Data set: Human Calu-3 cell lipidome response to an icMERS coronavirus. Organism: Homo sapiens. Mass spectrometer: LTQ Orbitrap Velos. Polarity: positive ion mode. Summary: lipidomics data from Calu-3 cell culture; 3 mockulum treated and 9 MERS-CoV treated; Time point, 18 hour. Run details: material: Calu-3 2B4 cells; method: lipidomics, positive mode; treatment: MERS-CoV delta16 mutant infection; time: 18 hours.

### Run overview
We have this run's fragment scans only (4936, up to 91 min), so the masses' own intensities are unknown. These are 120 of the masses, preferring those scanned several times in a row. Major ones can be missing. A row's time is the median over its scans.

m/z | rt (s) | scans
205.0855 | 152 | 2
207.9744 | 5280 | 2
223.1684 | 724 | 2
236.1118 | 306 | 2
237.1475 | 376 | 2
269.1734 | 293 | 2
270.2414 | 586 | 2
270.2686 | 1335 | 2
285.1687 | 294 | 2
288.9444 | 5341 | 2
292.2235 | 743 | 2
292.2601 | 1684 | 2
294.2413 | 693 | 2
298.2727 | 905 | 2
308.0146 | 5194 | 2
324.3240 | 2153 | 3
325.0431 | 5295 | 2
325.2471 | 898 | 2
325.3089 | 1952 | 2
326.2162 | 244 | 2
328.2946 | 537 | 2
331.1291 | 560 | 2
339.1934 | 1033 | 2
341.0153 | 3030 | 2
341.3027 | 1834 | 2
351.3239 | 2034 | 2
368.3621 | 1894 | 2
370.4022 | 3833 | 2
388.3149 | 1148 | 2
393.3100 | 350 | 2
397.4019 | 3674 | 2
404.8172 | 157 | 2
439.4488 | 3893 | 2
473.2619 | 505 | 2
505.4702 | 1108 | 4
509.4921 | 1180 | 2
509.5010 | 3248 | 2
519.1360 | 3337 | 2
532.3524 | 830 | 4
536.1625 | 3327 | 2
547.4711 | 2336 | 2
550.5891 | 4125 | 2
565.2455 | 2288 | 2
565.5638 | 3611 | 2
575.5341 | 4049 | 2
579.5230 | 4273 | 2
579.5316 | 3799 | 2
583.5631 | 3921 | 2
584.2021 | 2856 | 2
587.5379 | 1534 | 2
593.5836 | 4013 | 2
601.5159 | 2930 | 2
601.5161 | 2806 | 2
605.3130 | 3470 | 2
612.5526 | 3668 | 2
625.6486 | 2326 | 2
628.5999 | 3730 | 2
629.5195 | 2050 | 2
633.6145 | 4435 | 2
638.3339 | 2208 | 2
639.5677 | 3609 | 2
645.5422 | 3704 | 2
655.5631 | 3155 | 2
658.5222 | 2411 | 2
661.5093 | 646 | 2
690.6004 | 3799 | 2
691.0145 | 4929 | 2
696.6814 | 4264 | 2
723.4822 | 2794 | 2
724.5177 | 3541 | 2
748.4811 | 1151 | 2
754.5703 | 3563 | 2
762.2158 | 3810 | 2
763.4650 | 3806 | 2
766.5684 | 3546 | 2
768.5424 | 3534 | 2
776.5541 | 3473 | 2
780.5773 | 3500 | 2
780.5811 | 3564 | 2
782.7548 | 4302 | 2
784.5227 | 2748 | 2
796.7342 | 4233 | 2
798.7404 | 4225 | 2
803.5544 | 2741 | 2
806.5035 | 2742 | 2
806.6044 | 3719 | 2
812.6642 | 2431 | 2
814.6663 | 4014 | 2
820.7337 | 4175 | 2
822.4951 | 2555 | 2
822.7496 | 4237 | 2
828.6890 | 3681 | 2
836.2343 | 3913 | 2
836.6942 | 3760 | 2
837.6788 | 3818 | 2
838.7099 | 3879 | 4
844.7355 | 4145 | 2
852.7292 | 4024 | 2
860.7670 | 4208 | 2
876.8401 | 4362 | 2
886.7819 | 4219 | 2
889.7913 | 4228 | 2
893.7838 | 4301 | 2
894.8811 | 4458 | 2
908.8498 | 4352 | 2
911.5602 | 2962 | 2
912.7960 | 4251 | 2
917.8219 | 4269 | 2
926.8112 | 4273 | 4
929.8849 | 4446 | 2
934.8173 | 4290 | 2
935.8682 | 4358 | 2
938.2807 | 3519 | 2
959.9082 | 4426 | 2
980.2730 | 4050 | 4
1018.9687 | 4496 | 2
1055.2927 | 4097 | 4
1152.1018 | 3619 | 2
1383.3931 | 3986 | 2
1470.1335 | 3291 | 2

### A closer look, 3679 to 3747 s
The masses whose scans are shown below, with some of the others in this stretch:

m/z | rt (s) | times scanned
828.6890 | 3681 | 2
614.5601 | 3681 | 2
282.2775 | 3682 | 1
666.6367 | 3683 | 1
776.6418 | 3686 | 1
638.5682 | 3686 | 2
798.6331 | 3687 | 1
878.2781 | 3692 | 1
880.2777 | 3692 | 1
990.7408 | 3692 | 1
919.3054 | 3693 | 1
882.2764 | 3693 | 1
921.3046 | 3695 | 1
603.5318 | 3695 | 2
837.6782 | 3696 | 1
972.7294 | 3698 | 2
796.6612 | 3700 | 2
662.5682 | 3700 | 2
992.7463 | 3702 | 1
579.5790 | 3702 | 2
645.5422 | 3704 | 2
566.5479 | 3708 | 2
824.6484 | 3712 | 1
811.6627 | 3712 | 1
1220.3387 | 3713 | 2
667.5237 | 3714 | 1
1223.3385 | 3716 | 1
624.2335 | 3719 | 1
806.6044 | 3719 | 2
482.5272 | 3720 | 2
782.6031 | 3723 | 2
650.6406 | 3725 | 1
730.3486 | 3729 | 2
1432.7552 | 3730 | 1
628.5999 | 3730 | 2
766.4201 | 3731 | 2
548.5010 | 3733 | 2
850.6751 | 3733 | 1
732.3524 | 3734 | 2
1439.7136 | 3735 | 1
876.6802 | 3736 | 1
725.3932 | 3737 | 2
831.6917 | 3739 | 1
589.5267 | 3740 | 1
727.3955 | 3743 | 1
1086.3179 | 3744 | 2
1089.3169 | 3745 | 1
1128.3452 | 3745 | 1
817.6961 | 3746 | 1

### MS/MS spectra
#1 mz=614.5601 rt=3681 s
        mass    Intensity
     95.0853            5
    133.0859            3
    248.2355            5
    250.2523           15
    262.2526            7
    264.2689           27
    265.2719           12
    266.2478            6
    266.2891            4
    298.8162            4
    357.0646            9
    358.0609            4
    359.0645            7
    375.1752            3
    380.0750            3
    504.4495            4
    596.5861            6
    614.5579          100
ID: Best ion formula, uncertain: C37H74NO5+. The selected precursor is its M+2 isotope peak.

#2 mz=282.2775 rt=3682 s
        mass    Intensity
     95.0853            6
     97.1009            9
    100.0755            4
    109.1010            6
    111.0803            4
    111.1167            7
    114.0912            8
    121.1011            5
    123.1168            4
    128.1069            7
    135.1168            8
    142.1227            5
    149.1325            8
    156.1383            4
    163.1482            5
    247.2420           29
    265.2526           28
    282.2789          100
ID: Precursor loses NH3 to 265.2526, H2O + NH3 to 247.2420. Assigned ions: 265.2526 C18H33O+, 247.2420 C18H31+, 135.1168 C10H15+, 97.1009 C7H13+. A weak lead: FA 18:1 amide, C18H35NO, [M+H]+.

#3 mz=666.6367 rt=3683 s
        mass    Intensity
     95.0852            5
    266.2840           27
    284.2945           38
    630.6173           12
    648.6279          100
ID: Precursor loses H2O to 648.6279, 2 H2O to 630.6173. Fragments: 648.6279 C42H82NO3+, 284.2945 C18H38NO+, 266.2840 C18H36N+. A weak lead: Cer 42:1;O3, C42H83NO4, [M+H]+.

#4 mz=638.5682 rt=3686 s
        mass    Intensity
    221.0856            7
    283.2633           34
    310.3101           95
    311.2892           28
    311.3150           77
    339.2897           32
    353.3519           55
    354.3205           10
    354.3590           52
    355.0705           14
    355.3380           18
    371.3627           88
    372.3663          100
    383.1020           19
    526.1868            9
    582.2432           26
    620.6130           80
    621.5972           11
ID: Fragments: 339.2897 C21H39O3+, 310.3101 C20H40NO+, 283.2633 C18H35O2+. Best ion formula, uncertain: C39H76NO5+.

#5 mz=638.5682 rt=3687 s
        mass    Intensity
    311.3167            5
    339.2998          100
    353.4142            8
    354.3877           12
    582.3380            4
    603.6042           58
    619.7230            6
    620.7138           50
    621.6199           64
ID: Composition C39H76NO5+; not identified further. A better scan would help confirm this. Some main peaks are unassigned, so the spectrum may be mixed.

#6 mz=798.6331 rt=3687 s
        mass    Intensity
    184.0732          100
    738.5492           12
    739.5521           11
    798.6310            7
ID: A weak lead: PC O-38:3, C46H88NO7P, [M+H]+. A better scan would help confirm this.

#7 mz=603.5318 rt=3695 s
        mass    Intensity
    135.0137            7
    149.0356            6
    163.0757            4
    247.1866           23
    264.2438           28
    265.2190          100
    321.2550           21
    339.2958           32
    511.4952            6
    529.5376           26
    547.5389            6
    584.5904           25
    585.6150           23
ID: Best ion formula, uncertain: C39H71O4+.

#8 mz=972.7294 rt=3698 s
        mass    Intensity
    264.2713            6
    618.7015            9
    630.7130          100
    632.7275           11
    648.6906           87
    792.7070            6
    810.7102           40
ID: Composition C54H102NO13+; not identified further. A better scan would help confirm this.

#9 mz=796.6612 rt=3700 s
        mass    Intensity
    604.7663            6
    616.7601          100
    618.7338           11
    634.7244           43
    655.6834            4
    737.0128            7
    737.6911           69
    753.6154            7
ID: Composition C47H90NO8+; not identified further. A better scan would help confirm this. Some main peaks are unassigned, so the spectrum may be mixed.

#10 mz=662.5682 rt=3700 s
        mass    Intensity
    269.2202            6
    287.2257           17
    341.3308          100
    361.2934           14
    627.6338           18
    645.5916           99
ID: Best ion formula, uncertain: C41H76NO5+. A better scan would help confirm this.

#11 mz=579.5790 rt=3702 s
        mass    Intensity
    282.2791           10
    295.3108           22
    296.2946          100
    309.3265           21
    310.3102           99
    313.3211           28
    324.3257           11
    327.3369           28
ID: Assigned ions: 327.3369 C20H43N2O+, 313.3211 C19H41N2O+, 310.3102 C20H40NO+, 296.2946 C19H38NO+. [M+H]+ of C37H74N2O2; probably N-[2-(heptadecanoylamino)ethyl]octadecanamide, CCCCCCCCCCCCCCCCCC(=O)NCCNC(=O)CCCCCCCCCCCCCCCC or a near isomer. Likely class: Fatty Acyls.

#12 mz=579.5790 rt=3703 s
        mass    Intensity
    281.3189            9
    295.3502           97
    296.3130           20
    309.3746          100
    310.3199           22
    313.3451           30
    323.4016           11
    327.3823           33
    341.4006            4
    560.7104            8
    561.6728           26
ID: Composition C37H75N2O2+; not identified further. A better scan would help confirm this. Some main peaks are unassigned, so the spectrum may be mixed.

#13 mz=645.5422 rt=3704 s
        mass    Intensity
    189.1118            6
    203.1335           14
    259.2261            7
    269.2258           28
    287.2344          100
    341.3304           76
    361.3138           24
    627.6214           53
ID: Best ion formula, uncertain: C41H73O5+.

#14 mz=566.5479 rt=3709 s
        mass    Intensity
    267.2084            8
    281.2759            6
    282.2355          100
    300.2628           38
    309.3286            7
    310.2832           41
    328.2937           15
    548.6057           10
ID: Composition C36H72NO3+; not identified further. A better scan would help confirm this.

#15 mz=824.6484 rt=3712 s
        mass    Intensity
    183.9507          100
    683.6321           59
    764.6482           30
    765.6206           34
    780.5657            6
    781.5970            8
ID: Precursor loses C2H8NO4P to 683.6321. Best ion formula, uncertain: C48H91NO7P+. A better scan would help confirm this.

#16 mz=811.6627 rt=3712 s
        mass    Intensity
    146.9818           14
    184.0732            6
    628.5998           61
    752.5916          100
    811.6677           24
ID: Precursor loses C3H9N to 752.5916. Assigned ions: 752.5916 C42H84NNaO6P+, 146.9818 C2H5NaO4P+. Likely the lipid SM 40:0;O2 (C45H93N2O6P, [M+Na]+).

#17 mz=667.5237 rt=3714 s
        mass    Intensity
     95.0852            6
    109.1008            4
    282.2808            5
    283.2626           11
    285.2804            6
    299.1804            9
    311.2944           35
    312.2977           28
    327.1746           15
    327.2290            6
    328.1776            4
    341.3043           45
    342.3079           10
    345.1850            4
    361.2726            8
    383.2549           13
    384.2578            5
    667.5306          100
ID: Low-mass fragments fit 109.1008 C8H13+, 95.0852 C7H11+.

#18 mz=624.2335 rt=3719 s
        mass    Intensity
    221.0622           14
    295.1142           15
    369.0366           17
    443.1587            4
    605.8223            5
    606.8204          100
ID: Reads as siloxane background ion. A better scan would help confirm this.

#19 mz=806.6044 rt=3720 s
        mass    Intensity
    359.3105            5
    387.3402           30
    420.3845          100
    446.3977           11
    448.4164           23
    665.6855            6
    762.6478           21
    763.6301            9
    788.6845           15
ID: Assigned ions: 448.4164 C29H54NO2+, 446.3977 C29H52NO2+, 420.3845 C27H50NO2+. A weak lead: PE 42:4, C47H86NO8P, [M+H-H2O]+.

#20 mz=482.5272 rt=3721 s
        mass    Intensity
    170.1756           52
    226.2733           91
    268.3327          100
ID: Composition C32H68NO+; not identified further. A better scan would help confirm this.

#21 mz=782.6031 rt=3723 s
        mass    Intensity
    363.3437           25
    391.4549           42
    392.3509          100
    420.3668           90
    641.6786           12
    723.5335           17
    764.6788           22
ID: Precursor loses C3H9N to 723.5335. Best ion formula, uncertain: C45H85NO7P+. A better scan would help confirm this.

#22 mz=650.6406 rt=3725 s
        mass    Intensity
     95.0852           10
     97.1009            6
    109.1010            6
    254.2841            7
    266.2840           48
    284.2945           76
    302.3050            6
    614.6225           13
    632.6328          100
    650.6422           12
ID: Precursor loses H2O to 632.6328, 2 H2O to 614.6225. Fragment formulas: 632.6328 C42H82NO2+, 284.2945 C18H38NO+. A weak lead: Cer 42:1;O2, C42H83NO3, [M+H]+.

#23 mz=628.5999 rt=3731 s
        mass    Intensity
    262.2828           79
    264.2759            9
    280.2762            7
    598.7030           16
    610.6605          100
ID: Composition C42H78NO2+; not identified further. A better scan would help confirm this. Some main peaks are unassigned, so the spectrum may be mixed.

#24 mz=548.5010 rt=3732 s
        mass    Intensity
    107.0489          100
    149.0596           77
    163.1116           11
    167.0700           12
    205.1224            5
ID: Assigned ions: 167.0700 C9H11O3+, 163.1116 C11H15O+, 149.0596 C9H9O2+, 107.0489 C7H7O+. [M+NH4]+ of C35H62O3; probably Irganox 1076, CCCCCCCCCCCCCCCCCCOC(=O)CCc1cc(C(C)(C)C)c(O)c(C(C)(C)C)c1 or a near isomer. Likely class: Fatty Acyls.

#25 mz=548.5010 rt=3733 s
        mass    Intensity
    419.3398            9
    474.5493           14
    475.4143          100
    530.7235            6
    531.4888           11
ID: Best ion formula, uncertain: C35H66NO3+.
Ranked candidates for C35H62O3 [M+NH4]+: Irganox 1076, CCCCCCCCCCCCCCCCCCOC(=O)CCc1cc(C(C)(C)C)c(O)c(C(C)(C)C)c1 0.12; none of these 0.88

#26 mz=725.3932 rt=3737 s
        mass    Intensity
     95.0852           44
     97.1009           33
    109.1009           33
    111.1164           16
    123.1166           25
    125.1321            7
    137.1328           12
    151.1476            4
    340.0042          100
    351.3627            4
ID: Low-mass fragments fit 123.1166 C9H15+, 111.1164 C8H15+, 109.1009 C8H13+, 97.1009 C7H13+, 95.0852 C7H11+.

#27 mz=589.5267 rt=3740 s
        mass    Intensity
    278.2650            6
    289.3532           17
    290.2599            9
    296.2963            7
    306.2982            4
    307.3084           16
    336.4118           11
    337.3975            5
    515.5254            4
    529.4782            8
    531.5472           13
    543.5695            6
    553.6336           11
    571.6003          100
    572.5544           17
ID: Best ion formula, uncertain: C37H69N2O3+. Another ion of the same compound would help confirm this.

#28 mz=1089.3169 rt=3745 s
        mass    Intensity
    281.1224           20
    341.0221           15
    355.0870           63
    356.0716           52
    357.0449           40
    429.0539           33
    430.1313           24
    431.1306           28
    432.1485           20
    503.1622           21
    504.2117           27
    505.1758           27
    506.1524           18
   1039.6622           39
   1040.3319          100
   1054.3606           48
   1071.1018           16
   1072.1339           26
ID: Assigned ions: 505.1758 C18H33O16+, 357.0449 C14H13O11+, 355.0870 C12H19O12+, 281.1224 C11H21O8+. Best ion formula, uncertain: C54H57O24+.

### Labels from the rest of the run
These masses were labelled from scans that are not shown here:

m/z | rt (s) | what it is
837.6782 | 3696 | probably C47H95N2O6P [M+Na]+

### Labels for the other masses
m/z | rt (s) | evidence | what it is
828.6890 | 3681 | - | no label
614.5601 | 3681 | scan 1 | perhaps an isotope peak of C37H74NO5+
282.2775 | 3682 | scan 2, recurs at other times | tentatively FA 18:1 amide, C18H35NO [M+H]+, usually a lab contaminant (perhaps background, or a peak's tail)
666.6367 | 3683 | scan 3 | tentatively Cer 42:1;O3, C42H83NO4 [M+H]+
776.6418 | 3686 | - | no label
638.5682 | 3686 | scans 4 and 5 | tentatively C39H76NO5+
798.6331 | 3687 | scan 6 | tentatively PC O-38:3, C46H88NO7P [M+H]+
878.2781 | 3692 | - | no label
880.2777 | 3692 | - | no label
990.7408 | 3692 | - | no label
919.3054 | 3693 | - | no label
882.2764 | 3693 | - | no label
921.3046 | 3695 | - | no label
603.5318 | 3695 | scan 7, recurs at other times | tentatively C39H71O4+ (perhaps background, or a peak's tail)
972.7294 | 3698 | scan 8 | probably C54H102NO13+
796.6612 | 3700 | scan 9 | probably C47H90NO8+ (the spectrum may be mixed)
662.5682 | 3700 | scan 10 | tentatively C41H76NO5+
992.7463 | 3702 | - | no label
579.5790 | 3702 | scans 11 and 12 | likely N-[2-(heptadecanoylamino)ethyl]octadecanamide or an isomer, C37H74N2O2 [M+H]+, usually a lab contaminant
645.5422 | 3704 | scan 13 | tentatively C41H73O5+
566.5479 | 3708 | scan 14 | probably C36H72NO3+
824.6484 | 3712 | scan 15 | tentatively C48H91NO7P+
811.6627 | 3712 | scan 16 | likely SM 40:0;O2, C45H93N2O6P [M+Na]+
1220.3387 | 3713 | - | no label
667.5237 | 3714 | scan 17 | no label
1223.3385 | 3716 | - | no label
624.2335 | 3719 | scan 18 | probably a siloxane background ion
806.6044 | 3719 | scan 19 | tentatively PE 42:4, C47H86NO8P [M+H-H2O]+
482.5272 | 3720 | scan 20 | probably C32H68NO+
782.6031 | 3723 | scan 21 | tentatively C45H85NO7P+
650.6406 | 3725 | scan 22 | tentatively Cer 42:1;O2, C42H83NO3 [M+H]+
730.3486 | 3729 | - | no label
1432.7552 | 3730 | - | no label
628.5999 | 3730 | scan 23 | probably C42H78NO2+ (the spectrum may be mixed)
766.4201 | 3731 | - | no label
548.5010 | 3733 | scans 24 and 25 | likely Irganox 1076 or an isomer, C35H62O3 [M+NH4]+, usually a lab contaminant
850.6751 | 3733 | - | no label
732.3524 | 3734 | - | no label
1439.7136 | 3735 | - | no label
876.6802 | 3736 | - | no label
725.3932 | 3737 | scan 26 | no label
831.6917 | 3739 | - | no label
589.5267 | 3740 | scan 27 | tentatively C37H69N2O3+
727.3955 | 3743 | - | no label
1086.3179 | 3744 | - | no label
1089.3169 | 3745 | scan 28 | tentatively C54H57O24+
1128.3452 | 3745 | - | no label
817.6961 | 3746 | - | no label